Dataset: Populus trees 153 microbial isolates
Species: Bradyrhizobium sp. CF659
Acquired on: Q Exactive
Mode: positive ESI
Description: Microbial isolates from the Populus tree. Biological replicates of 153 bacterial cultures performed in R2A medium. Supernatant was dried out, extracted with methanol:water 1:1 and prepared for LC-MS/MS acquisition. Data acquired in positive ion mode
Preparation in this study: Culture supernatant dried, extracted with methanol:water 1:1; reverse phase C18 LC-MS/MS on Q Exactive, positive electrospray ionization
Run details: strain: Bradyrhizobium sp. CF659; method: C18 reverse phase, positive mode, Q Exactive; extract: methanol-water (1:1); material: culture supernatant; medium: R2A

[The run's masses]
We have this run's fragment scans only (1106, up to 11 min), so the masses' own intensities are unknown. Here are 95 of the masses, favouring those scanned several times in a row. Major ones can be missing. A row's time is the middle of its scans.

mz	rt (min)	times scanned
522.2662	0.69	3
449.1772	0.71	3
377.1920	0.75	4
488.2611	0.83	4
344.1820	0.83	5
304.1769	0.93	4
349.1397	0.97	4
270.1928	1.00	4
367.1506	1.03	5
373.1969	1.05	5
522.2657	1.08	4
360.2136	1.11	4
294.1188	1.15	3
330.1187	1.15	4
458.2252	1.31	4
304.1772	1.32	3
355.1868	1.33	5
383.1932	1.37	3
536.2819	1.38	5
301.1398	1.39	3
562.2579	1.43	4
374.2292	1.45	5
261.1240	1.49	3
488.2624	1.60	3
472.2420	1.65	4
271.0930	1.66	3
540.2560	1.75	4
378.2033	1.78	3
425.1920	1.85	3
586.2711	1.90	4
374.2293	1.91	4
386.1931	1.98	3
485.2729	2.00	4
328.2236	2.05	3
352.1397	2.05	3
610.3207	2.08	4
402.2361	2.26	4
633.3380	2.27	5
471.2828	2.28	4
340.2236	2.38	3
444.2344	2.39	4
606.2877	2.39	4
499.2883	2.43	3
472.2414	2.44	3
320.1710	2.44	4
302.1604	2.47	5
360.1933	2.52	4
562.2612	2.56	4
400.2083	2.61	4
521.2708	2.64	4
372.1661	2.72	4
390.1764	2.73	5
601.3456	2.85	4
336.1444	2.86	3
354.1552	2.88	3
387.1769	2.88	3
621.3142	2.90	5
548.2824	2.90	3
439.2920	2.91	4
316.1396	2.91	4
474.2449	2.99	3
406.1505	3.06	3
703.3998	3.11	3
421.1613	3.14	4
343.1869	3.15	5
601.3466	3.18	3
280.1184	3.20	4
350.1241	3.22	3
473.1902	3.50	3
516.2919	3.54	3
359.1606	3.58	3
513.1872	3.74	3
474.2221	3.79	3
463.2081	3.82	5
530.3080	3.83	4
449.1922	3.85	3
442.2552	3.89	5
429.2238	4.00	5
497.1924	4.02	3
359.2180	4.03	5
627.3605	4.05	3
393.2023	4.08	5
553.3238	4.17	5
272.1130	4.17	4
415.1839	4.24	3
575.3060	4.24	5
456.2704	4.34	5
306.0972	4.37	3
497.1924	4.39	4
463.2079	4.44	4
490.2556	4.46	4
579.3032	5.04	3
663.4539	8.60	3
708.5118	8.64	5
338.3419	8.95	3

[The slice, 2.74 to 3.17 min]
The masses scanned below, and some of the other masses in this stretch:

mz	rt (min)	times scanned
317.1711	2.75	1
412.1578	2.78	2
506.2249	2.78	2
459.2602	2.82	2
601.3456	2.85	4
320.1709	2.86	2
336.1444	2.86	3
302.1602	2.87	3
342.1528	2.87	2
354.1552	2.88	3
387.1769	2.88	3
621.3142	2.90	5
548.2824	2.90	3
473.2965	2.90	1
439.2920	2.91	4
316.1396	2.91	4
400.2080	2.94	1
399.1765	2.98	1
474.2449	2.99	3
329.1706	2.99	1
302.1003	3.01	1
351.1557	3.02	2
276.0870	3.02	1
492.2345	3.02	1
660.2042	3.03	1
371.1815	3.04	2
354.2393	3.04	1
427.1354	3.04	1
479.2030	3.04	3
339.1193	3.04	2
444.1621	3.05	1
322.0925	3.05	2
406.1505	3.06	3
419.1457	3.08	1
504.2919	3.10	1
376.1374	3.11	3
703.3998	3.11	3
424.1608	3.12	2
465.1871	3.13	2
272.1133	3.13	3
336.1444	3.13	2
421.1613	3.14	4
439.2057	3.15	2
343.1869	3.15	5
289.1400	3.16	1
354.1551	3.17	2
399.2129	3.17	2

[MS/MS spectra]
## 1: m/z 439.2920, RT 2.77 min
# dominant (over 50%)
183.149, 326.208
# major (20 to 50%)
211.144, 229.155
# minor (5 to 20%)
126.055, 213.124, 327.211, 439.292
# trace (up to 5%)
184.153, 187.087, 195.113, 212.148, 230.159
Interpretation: Likely formula C22H38N4O5 ([M+H]+, ion C22H39N4O5+). Class: Polypeptides.
Peak formulas, by exact mass:
  m/z 439.292 C22H39N4O5+ precursor
  m/z 326.208 C16H28N3O4+
  m/z 229.155 C11H21N2O3+
  m/z 213.124 C10H17N2O3+
  m/z 211.144 C11H19N2O2+
  m/z 183.149 C10H19N2O+
  m/z 126.055 C6H8NO2+
Possible structures for C22H38N4O5 [M+H]+ (probability):
  CC(C)CC(N)C(=O)N1CCCC1C(=O)N1CCCC1C(=O)NC(CC(C)C)C(=O)O, p=0.09
  CCC(C)C(N)C(=O)N1CCCC1C(=O)N1CCCC1C(=O)NC(CC(C)C)C(=O)O (in silico), p=0.07
  CCC(C)C(NC(=O)C1CCCN1C(=O)C1CCCN1C(=O)C(N)CC(C)C)C(=O)O (in silico), p=0.04
  CCC(C)C(N)C(=O)N1CCCC1C(=O)N1CCCC1C(=O)NC(C(=O)O)C(C)CC (in silico), p=0.04
  not listed, p=0.76

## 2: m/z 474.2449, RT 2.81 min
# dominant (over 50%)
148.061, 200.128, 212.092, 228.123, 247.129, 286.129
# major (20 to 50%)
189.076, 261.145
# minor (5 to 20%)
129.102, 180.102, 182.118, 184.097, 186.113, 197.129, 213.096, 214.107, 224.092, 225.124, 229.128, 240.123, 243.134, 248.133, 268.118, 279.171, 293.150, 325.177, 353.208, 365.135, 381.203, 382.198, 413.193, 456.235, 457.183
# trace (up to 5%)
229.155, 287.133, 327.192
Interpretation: Likely formula C21H35N3O9 ([M+H]+, ion C21H36N3O9+).
Peak formulas, by exact mass:
  m/z 456.235 C21H34N3O8+
  m/z 413.193 C19H29N2O8+
  m/z 382.198 C18H28N3O6+
  m/z 381.203 C19H29N2O6+
  m/z 353.208 C18H29N2O5+
  m/z 327.192 C16H27N2O5+
  m/z 325.177 C16H25N2O5+
  m/z 293.150 C15H21N2O4+
  m/z 286.129 C13H20NO6+
  m/z 279.171 C15H23N2O3+
  m/z 268.118 C13H18NO5+
  m/z 261.145 C11H21N2O5+
  m/z 247.129 C10H19N2O5+
  m/z 243.134 C11H19N2O4+
  m/z 240.123 C12H18NO4+
  m/z 229.155 C11H21N2O3+
  m/z 228.123 C11H18NO4+
  m/z 225.124 C11H17N2O3+
  m/z 224.092 C11H14NO4+
  m/z 214.107 C10H16NO4+
  m/z 212.092 C10H14NO4+
  m/z 200.128 C10H18NO3+
  m/z 197.129 C10H17N2O2+
  m/z 189.076 C8H13O5+
  m/z 186.113 C9H16NO3+
  m/z 184.097 C9H14NO3+
  m/z 182.118 C10H16NO2+
  m/z 180.102 C10H14NO2+
  m/z 148.061 C5H10NO4+

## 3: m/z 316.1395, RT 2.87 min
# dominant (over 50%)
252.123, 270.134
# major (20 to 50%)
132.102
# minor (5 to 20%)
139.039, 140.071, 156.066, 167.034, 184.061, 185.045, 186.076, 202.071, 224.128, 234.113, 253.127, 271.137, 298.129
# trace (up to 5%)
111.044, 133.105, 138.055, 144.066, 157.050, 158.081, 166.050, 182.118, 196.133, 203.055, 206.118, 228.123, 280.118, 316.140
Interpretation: Likely formula C14H21NO7 ([M+H]+, ion C14H22NO7+). Class: Carboxylic acids and derivatives.
Peak formulas, by exact mass:
  m/z 316.140 C14H22NO7+ precursor
  m/z 298.129 C14H20NO6+
  m/z 270.134 C13H20NO5+
  m/z 252.123 C13H18NO4+
  m/z 234.113 C13H16NO3+
  m/z 224.128 C12H18NO3+
  m/z 203.055 C8H11O6+
  m/z 202.071 C8H12NO5+
  m/z 186.076 C8H12NO4+
  m/z 185.045 C8H9O5+
  m/z 184.061 C8H10NO4+
  m/z 182.118 C10H16NO2+
  m/z 167.034 C8H7O4+
  m/z 156.066 C7H10NO3+
  m/z 140.071 C7H10NO2+
  m/z 139.039 C7H7O3+
  m/z 132.102 C6H14NO2+

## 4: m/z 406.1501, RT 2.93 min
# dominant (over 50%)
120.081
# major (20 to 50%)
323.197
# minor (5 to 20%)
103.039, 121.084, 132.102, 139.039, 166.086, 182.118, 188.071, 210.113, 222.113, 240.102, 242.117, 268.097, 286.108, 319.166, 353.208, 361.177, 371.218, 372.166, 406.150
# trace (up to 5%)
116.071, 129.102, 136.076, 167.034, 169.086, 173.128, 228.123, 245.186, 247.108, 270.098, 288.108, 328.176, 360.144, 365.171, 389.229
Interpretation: The ion is C20H24NO8+. Class: Carboxylic acids and derivatives.
Peak formulas, by exact mass:
  m/z 406.150 C20H24NO8+ precursor
  m/z 286.108 C16H16NO4+
  m/z 270.098 C12H16NO6+
  m/z 268.097 C16H14NO3+
  m/z 242.117 C15H16NO2+
  m/z 240.102 C15H14NO2+
  m/z 222.113 C12H16NO3+
  m/z 210.113 C11H16NO3+
  m/z 188.071 C11H10NO2+
  m/z 182.118 C10H16NO2+
  m/z 166.086 C9H12NO2+
  m/z 139.039 C7H7O3+
  m/z 132.102 C6H14NO2+
  m/z 120.081 C8H10N+
  m/z 116.071 C5H10NO2+
  m/z 103.039 C4H7O3+

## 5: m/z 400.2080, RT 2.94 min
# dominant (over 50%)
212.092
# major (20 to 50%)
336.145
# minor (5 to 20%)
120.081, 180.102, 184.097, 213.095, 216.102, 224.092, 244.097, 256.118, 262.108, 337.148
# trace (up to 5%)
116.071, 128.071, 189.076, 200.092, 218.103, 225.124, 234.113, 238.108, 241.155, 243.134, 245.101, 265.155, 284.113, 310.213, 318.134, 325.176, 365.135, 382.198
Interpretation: Tentative composition C18H30N3O7+.
Peak formulas, by exact mass:
  m/z 382.198 C18H28N3O6+
  m/z 336.145 C17H22NO6+
  m/z 310.213 C16H28N3O3+
  m/z 256.118 C12H18NO5+
  m/z 243.134 C11H19N2O4+
  m/z 224.092 C11H14NO4+
  m/z 218.103 C9H16NO5+
  m/z 216.102 C13H14NO2+
  m/z 212.092 C10H14NO4+
  m/z 184.097 C9H14NO3+
  m/z 180.102 C10H14NO2+
  m/z 120.081 C8H10N+
  m/z 116.071 C5H10NO2+

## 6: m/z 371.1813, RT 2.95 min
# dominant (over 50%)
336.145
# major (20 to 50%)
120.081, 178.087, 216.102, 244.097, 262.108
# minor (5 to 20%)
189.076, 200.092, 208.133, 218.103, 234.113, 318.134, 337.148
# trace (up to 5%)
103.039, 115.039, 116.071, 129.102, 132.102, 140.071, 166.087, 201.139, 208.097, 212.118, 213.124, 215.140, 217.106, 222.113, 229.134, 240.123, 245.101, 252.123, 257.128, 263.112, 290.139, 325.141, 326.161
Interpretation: Likely formula C17H23NO7 ([M+NH4]+, ion C17H27N2O7+). Class: Carboxylic acids and derivatives.
Peak formulas, by exact mass:
  m/z 336.145 C17H22NO6+
  m/z 318.134 C17H20NO5+
  m/z 262.108 C14H16NO4+
  m/z 252.123 C13H18NO4+
  m/z 244.097 C14H14NO3+
  m/z 234.113 C13H16NO3+
  m/z 218.103 C9H16NO5+
  m/z 213.124 C10H17N2O3+
  m/z 208.133 C12H18NO2+
  m/z 201.139 C13H17N2+
  m/z 200.092 C9H14NO4+
  m/z 189.076 C8H13O5+
  m/z 178.087 C10H12NO2+
  m/z 166.087 C9H12NO2+
  m/z 120.081 C8H10N+

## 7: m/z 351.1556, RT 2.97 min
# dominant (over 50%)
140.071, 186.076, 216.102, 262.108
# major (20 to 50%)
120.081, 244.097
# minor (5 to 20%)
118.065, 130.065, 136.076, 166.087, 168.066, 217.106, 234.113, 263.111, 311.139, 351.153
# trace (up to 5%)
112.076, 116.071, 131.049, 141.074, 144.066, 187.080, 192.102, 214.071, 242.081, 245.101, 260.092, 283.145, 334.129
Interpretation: Likely formula C17H22N2O6 ([M+H]+, ion C17H23N2O6+). Class: Carboxylic acids and derivatives.
Peak formulas, by exact mass:
  m/z 351.153 C17H23N2O6+ precursor
  m/z 262.108 C14H16NO4+
  m/z 244.097 C14H14NO3+
  m/z 234.113 C13H16NO3+
  m/z 216.102 C13H14NO2+
  m/z 214.071 C9H12NO5+
  m/z 192.102 C11H14NO2+
  m/z 186.076 C8H12NO4+
  m/z 168.066 C8H10NO3+
  m/z 166.087 C9H12NO2+
  m/z 140.071 C7H10NO2+
  m/z 136.076 C8H10NO+
  m/z 130.065 C9H8N+
  m/z 120.081 C8H10N+
  m/z 118.065 C8H8N+

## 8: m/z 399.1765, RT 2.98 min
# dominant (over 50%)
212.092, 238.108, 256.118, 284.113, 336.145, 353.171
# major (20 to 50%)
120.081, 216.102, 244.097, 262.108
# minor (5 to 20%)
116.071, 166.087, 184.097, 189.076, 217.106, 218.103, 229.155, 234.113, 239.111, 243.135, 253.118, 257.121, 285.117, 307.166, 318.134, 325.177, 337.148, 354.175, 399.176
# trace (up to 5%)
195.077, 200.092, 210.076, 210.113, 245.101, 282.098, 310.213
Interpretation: Likely formula C18H26N2O8 ([M+H]+, ion C18H27N2O8+). Class: Carboxylic acids and derivatives.
Peak formulas, by exact mass:
  m/z 399.176 C18H27N2O8+ precursor
  m/z 353.171 C17H25N2O6+
  m/z 336.145 C17H22NO6+
  m/z 325.177 C16H25N2O5+
  m/z 318.134 C17H20NO5+
  m/z 307.166 C16H23N2O4+
  m/z 284.113 C13H18NO6+
  m/z 282.098 C13H16NO6+
  m/z 262.108 C14H16NO4+
  m/z 256.118 C12H18NO5+
  m/z 253.118 C12H17N2O4+
  m/z 243.135 C11H19N2O4+
  m/z 238.108 C12H16NO4+
  m/z 234.113 C13H16NO3+
  m/z 229.155 C11H21N2O3+
  m/z 218.103 C9H16NO5+
  m/z 216.102 C13H14NO2+
  m/z 212.092 C10H14NO4+
  m/z 210.113 C11H16NO3+
  m/z 210.076 C10H12NO4+
  m/z 200.092 C9H14NO4+
  m/z 195.077 C9H11N2O3+
  m/z 189.076 C8H13O5+
  m/z 184.097 C9H14NO3+
  m/z 166.087 C9H12NO2+
  m/z 120.081 C8H10N+
  m/z 116.071 C5H10NO2+

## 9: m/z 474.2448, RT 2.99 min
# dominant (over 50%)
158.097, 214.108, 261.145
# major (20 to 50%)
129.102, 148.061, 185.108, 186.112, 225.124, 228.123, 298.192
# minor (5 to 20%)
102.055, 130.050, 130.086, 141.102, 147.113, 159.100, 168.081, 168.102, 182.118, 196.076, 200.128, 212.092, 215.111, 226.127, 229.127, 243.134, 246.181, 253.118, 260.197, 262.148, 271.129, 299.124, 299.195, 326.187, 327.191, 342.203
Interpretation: Likely formula C21H35N3O9 ([M+H]+, ion C21H36N3O9+).
Peak formulas, by exact mass:
  m/z 342.203 C16H28N3O5+
  m/z 327.191 C16H27N2O5+
  m/z 326.187 C19H24N3O2+
  m/z 299.124 C13H19N2O6+
  m/z 298.192 C18H24N3O+
  m/z 271.129 C12H19N2O5+
  m/z 261.145 C11H21N2O5+
  m/z 260.197 C12H26N3O3+
  m/z 253.118 C12H17N2O4+
  m/z 246.181 C11H24N3O3+
  m/z 243.134 C11H19N2O4+
  m/z 228.123 C11H18NO4+
  m/z 225.124 C11H17N2O3+
  m/z 214.108 C10H16NO4+
  m/z 212.092 C10H14NO4+
  m/z 200.128 C10H18NO3+
  m/z 196.076 C13H10NO+
  m/z 186.112 C9H16NO3+
  m/z 185.108 C12H13N2+
  m/z 182.118 C10H16NO2+
  m/z 168.102 C9H14NO2+
  m/z 168.081 C12H10N+
  m/z 158.097 C11H12N+
  m/z 148.061 C5H10NO4+
  m/z 147.113 C6H15N2O2+
  m/z 141.102 C7H13N2O+
  m/z 130.086 C6H12NO2+
  m/z 130.050 C5H8NO3+
  m/z 102.055 C4H8NO2+

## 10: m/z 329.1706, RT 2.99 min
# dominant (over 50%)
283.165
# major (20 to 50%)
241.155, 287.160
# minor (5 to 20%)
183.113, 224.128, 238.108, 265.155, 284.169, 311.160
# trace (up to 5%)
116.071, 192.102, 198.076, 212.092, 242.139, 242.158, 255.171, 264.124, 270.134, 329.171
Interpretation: Likely formula C15H24N2O6 ([M+H]+, ion C15H25N2O6+). Class: Carboxylic acids and derivatives.
Peak formulas, by exact mass:
  m/z 329.171 C15H25N2O6+ precursor
  m/z 311.160 C15H23N2O5+
  m/z 287.160 C13H23N2O5+
  m/z 283.165 C14H23N2O4+
  m/z 265.155 C14H21N2O3+
  m/z 241.155 C12H21N2O3+
  m/z 238.108 C12H16NO4+
  m/z 224.128 C12H18NO3+
  m/z 212.092 C10H14NO4+
  m/z 183.113 C9H15N2O2+

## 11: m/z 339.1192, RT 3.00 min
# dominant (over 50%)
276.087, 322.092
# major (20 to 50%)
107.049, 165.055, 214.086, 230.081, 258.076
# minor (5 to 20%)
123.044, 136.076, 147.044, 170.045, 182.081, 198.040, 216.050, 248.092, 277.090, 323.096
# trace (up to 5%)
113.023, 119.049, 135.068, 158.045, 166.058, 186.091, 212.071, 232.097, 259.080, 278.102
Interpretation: The ion is C15H19N2O7+. Class: Carboxylic acids and derivatives.
Peak formulas, by exact mass:
  m/z 322.092 C15H16NO7+
  m/z 276.087 C14H14NO5+
  m/z 258.076 C14H12NO4+
  m/z 248.092 C13H14NO4+
  m/z 230.081 C13H12NO3+
  m/z 216.050 C8H10NO6+
  m/z 214.086 C13H12NO2+
  m/z 198.040 C8H8NO5+
  m/z 186.091 C12H12NO+
  m/z 182.081 C9H12NO3+
  m/z 170.045 C7H8NO4+
  m/z 165.055 C9H9O3+
  m/z 147.044 C9H7O2+
  m/z 136.076 C8H10NO+
  m/z 123.044 C7H7O2+
  m/z 119.049 C8H7O+
  m/z 107.049 C7H7O+

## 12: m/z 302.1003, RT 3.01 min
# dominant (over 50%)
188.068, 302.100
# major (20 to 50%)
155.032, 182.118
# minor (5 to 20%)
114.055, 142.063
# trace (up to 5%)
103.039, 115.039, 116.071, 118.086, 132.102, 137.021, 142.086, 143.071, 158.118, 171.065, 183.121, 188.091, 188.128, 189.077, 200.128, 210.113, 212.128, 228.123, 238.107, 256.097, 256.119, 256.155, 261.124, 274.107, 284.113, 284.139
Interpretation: Likely formula C14H17NO5 ([M+Na]+, ion C14H17NNaO5+). Class: Carboxylic acids and derivatives.
Peak formulas, by exact mass:
  m/z 302.100 C14H17NNaO5+ precursor
  m/z 238.107 C12H16NO4+
  m/z 210.113 C11H16NO3+
  m/z 189.077 C8H13O5+
  m/z 188.068 C9H11NNaO2+
  m/z 182.118 C10H16NO2+
  m/z 155.032 C5H8NaO4+
  m/z 142.086 C7H12NO2+
  m/z 142.063 C8H9NNa+
  m/z 116.071 C5H10NO2+
  m/z 115.039 C5H7O3+
  m/z 114.055 C5H8NO2+
  m/z 103.039 C4H7O3+

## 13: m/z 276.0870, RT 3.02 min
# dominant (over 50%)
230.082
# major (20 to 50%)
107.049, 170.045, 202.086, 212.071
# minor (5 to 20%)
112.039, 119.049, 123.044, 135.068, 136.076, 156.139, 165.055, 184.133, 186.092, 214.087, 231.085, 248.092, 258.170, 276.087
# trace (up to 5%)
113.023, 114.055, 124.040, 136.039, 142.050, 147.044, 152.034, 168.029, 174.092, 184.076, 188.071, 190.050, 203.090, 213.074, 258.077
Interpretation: The ion is C14H14NO5+. Class: Carboxylic acids and derivatives.
Peak formulas, by exact mass:
  m/z 276.087 C14H14NO5+ precursor
  m/z 248.092 C13H14NO4+
  m/z 230.082 C13H12NO3+
  m/z 214.087 C13H12NO2+
  m/z 212.071 C13H10NO2+
  m/z 202.086 C12H12NO2+
  m/z 186.092 C12H12NO+
  m/z 184.076 C12H10NO+
  m/z 170.045 C7H8NO4+
  m/z 165.055 C9H9O3+
  m/z 152.034 C7H6NO3+
  m/z 147.044 C9H7O2+
  m/z 136.076 C8H10NO+
  m/z 124.040 C6H6NO2+
  m/z 123.044 C7H7O2+
  m/z 119.049 C8H7O+
  m/z 114.055 C5H8NO2+
  m/z 112.039 C5H6NO2+
  m/z 107.049 C7H7O+

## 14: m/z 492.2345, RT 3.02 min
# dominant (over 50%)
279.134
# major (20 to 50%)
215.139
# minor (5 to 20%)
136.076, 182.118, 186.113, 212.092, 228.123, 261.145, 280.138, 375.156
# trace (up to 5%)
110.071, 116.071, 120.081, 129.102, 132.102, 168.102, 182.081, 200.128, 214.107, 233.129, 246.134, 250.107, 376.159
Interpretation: Likely formula C24H33N3O8 ([M+H]+, ion C24H34N3O8+).
Peak formulas, by exact mass:
  m/z 375.156 C19H23N2O6+
  m/z 279.134 C14H19N2O4+
  m/z 261.145 C11H21N2O5+
  m/z 228.123 C11H18NO4+
  m/z 215.139 C10H19N2O3+
  m/z 214.107 C10H16NO4+
  m/z 212.092 C10H14NO4+
  m/z 186.113 C9H16NO3+
  m/z 182.118 C10H16NO2+
  m/z 136.076 C8H10NO+
  m/z 132.102 C6H14NO2+

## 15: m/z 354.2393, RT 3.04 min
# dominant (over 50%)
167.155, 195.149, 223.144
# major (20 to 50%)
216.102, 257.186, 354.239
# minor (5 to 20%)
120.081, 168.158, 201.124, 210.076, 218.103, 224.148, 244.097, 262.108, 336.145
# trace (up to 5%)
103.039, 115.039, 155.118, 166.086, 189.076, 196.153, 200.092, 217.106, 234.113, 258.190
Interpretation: Likely formula C18H31N3O4 ([M+H]+, ion C18H32N3O4+).
Peak formulas, by exact mass:
  m/z 354.239 C18H32N3O4+ precursor
  m/z 257.186 C13H25N2O3+
  m/z 223.144 C12H19N2O2+
  m/z 210.076 C10H12NO4+
  m/z 201.124 C9H17N2O3+
  m/z 200.092 C9H14NO4+
  m/z 195.149 C11H19N2O+
  m/z 167.155 C10H19N2+
  m/z 120.081 C8H10N+

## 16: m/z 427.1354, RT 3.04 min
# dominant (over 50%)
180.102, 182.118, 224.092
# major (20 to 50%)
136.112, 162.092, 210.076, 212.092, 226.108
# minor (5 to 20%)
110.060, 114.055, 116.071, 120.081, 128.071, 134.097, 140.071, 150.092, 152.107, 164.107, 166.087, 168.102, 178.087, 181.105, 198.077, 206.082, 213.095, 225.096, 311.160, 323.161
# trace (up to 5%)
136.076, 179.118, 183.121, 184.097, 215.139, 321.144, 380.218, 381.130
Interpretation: Ranked ion formulas (unconfirmed): C18H23N2O10+, score 0.81; C19H27N2O5S2+, score 0.11. Top candidate: [M+H]+ of C18H22N2O10. Under C18H23N2O10+: fragment formulas: 381.130 C17H21N2O8+, 321.144 C16H21N2O5+, 311.160 C15H23N2O5+, 226.108 C11H16NO4+, 224.092 C11H14NO4+, 215.139 C10H19N2O3+, 212.092 C10H14NO4+, 210.076 C10H12NO4+, 206.082 C11H12NO3+, 198.077 C9H12NO4+, 184.097 C9H14NO3+, 182.118 C10H16NO2+, 180.102 C10H14NO2+, 179.118 C10H15N2O+, 178.087 C10H12NO2+, 168.102 C9H14NO2+, 166.087 C9H12NO2+, 164.107 C10H14NO+, 162.092 C10H12NO+, 152.107 C9H14NO+, 150.092 C9H12NO+, 140.071 C7H10NO2+, 136.112 C9H14N+, 136.076 C8H10NO+, 134.097 C9H12N+, 128.071 C6H10NO2+, 120.081 C8H10N+, 116.071 C5H10NO2+, 114.055 C5H8NO2+, 110.060 C6H8NO+. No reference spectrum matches.

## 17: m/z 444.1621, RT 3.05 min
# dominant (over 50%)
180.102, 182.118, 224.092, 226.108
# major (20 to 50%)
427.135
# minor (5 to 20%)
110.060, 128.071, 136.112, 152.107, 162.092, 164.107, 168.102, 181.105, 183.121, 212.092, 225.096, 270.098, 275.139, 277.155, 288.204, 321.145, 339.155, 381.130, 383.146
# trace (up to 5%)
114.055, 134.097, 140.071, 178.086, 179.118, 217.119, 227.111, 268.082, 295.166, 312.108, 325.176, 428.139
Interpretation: Tentative composition C18H26N3O10+.
Peak formulas, by exact mass:
  m/z 427.135 C18H23N2O10+
  m/z 383.146 C17H23N2O8+
  m/z 381.130 C17H21N2O8+
  m/z 339.155 C16H23N2O6+
  m/z 321.145 C16H21N2O5+
  m/z 312.108 C14H18NO7+
  m/z 295.166 C15H23N2O4+
  m/z 277.155 C15H21N2O3+
  m/z 275.139 C15H19N2O3+
  m/z 270.098 C12H16NO6+
  m/z 268.082 C12H14NO6+
  m/z 226.108 C11H16NO4+
  m/z 224.092 C11H14NO4+
  m/z 217.119 C9H17N2O4+
  m/z 212.092 C10H14NO4+
  m/z 182.118 C10H16NO2+
  m/z 180.102 C10H14NO2+
  m/z 178.086 C10H12NO2+
  m/z 168.102 C9H14NO2+
  m/z 164.107 C10H14NO+
  m/z 162.092 C10H12NO+
  m/z 152.107 C9H14NO+
  m/z 136.112 C9H14N+
  m/z 134.097 C9H12N+
  m/z 128.071 C6H10NO2+
  m/z 114.055 C5H8NO2+
  m/z 110.060 C6H8NO+

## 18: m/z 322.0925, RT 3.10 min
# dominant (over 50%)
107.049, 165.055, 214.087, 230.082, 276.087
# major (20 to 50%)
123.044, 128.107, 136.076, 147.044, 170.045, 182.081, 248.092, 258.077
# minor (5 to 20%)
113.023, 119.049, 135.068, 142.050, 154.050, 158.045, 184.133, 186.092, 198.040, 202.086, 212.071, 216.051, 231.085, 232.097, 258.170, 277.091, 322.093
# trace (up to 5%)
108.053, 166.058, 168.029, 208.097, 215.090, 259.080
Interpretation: The ion is C15H16NO7+. Class: Carboxylic acids and derivatives.
Peak formulas, by exact mass:
  m/z 322.093 C15H16NO7+ precursor
  m/z 276.087 C14H14NO5+
  m/z 258.077 C14H12NO4+
  m/z 248.092 C13H14NO4+
  m/z 232.097 C13H14NO3+
  m/z 230.082 C13H12NO3+
  m/z 216.051 C8H10NO6+
  m/z 214.087 C13H12NO2+
  m/z 212.071 C13H10NO2+
  m/z 208.097 C11H14NO3+
  m/z 202.086 C12H12NO2+
  m/z 198.040 C8H8NO5+
  m/z 186.092 C12H12NO+
  m/z 182.081 C9H12NO3+
  m/z 170.045 C7H8NO4+
  m/z 168.029 C7H6NO4+
  m/z 165.055 C9H9O3+
  m/z 158.045 C6H8NO4+
  m/z 154.050 C7H8NO3+
  m/z 147.044 C9H7O2+
  m/z 142.050 C6H8NO3+
  m/z 136.076 C8H10NO+
  m/z 135.068 C8H9NO+•
  m/z 123.044 C7H7O2+
  m/z 119.049 C8H7O+
  m/z 113.023 C5H5O3+
  m/z 107.049 C7H7O+

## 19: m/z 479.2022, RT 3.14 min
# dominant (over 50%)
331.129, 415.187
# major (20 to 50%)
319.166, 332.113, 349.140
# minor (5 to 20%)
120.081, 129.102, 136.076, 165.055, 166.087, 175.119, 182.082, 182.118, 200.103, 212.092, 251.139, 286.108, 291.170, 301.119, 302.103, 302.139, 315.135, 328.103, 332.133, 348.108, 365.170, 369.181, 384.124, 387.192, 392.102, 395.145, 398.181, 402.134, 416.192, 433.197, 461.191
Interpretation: Tentative composition C23H31N2O9+.
Peak formulas, by exact mass:
  m/z 461.191 C23H29N2O8+
  m/z 433.197 C22H29N2O7+
  m/z 415.187 C22H27N2O6+
  m/z 398.181 C19H28NO8+
  m/z 395.145 C18H23N2O8+
  m/z 387.192 C21H27N2O5+
  m/z 369.181 C21H25N2O4+
  m/z 365.170 C18H25N2O6+
  m/z 349.140 C17H21N2O6+
  m/z 348.108 C17H18NO7+
  m/z 332.113 C17H18NO6+
  m/z 331.129 C17H19N2O5+
  m/z 328.103 C14H18NO8+
  m/z 319.166 C17H23N2O4+
  m/z 315.135 C17H19N2O4+
  m/z 302.139 C17H20NO4+
  m/z 302.103 C16H16NO5+
  m/z 301.119 C16H17N2O4+
  m/z 291.170 C16H23N2O3+
  m/z 286.108 C16H16NO4+
  m/z 251.139 C13H19N2O3+
  m/z 212.092 C10H14NO4+
  m/z 182.118 C10H16NO2+
  m/z 182.082 C9H12NO3+
  m/z 166.087 C9H12NO2+
  m/z 165.055 C9H9O3+
  m/z 136.076 C8H10NO+
  m/z 120.081 C8H10N+

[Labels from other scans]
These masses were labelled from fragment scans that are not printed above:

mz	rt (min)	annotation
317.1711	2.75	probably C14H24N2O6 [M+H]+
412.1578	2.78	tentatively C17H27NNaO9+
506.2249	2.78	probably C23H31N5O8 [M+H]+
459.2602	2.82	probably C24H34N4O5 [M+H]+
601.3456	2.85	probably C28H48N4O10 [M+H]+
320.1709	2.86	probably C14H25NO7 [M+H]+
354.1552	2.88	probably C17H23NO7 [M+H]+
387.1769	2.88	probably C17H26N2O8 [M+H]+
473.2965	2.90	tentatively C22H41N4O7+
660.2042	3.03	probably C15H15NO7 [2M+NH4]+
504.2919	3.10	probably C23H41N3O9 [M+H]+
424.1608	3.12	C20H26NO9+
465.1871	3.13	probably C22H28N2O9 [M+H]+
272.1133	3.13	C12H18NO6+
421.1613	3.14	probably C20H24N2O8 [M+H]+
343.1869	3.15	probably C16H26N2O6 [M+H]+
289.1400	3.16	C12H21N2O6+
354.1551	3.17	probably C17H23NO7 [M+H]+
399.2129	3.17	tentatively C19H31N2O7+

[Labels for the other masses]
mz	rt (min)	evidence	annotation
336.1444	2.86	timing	probably [M+H-H2O]+ of the molecule that gives 354.1552 (C17H23NO7)
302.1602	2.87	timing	probably [M+H-H2O]+ of the molecule that gives 320.1709 (C14H25NO7)
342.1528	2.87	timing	probably [M+Na]+ of the molecule that gives 320.1709 (C14H25NO7)
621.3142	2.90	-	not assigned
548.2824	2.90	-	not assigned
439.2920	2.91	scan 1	probably C22H38N4O5 [M+H]+
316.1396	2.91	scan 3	probably C14H21NO7 [M+H]+
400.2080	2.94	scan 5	tentatively C18H30N3O7+
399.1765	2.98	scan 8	probably C18H26N2O8 [M+H]+
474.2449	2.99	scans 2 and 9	probably C21H35N3O9 [M+H]+
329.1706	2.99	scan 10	probably C15H24N2O6 [M+H]+
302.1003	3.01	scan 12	probably C14H17NO5 [M+Na]+
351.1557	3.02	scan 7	probably C17H22N2O6 [M+H]+
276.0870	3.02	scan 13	C14H14NO5+
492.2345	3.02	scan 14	probably C24H33N3O8 [M+H]+
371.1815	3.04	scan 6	probably C17H23NO7 [M+NH4]+
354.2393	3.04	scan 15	probably C18H31N3O4 [M+H]+
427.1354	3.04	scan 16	not assigned
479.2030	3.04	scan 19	tentatively C23H31N2O9+
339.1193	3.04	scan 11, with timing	probably [M+NH4]+ of the molecule that gives 660.2042 (C15H15NO7)
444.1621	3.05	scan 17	tentatively C18H26N3O10+
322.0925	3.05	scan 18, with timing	probably [M+H]+ of the molecule that gives 660.2042 (C15H15NO7)
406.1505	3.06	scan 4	C20H24NO8+
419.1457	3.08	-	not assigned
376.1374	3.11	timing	probably [M+Na]+ of the molecule that gives 371.1815 (C17H23NO7)
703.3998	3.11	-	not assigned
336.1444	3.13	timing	probably [M+H-H2O]+ of the molecule that gives 354.1551 (C17H23NO7)
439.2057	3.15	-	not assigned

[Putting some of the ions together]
- At 2.86 min, 3 masses probably come from one molecule, C14H25NO7: 320.1709 [M+H]+, 342.1528 [M+Na]+ and 302.1602 [M+H-H2O]+.
- At 2.88 min, 2 masses probably come from one molecule, C17H23NO7: 354.1552 [M+H]+ and 336.1444 [M+H-H2O]+.
- At 3.03 min, 3 masses probably come from one molecule, C15H15NO7: 660.2042 [2M+NH4]+, 322.0925 [M+H]+ and 339.1193 [M+NH4]+.
- At 3.04 min, 2 masses probably come from one molecule, C17H23NO7: 371.1815 [M+NH4]+ and 376.1374 [M+Na]+.
- At 3.17 min, 2 masses probably come from one molecule, C17H23NO7: 354.1551 [M+H]+ and 336.1444 [M+H-H2O]+.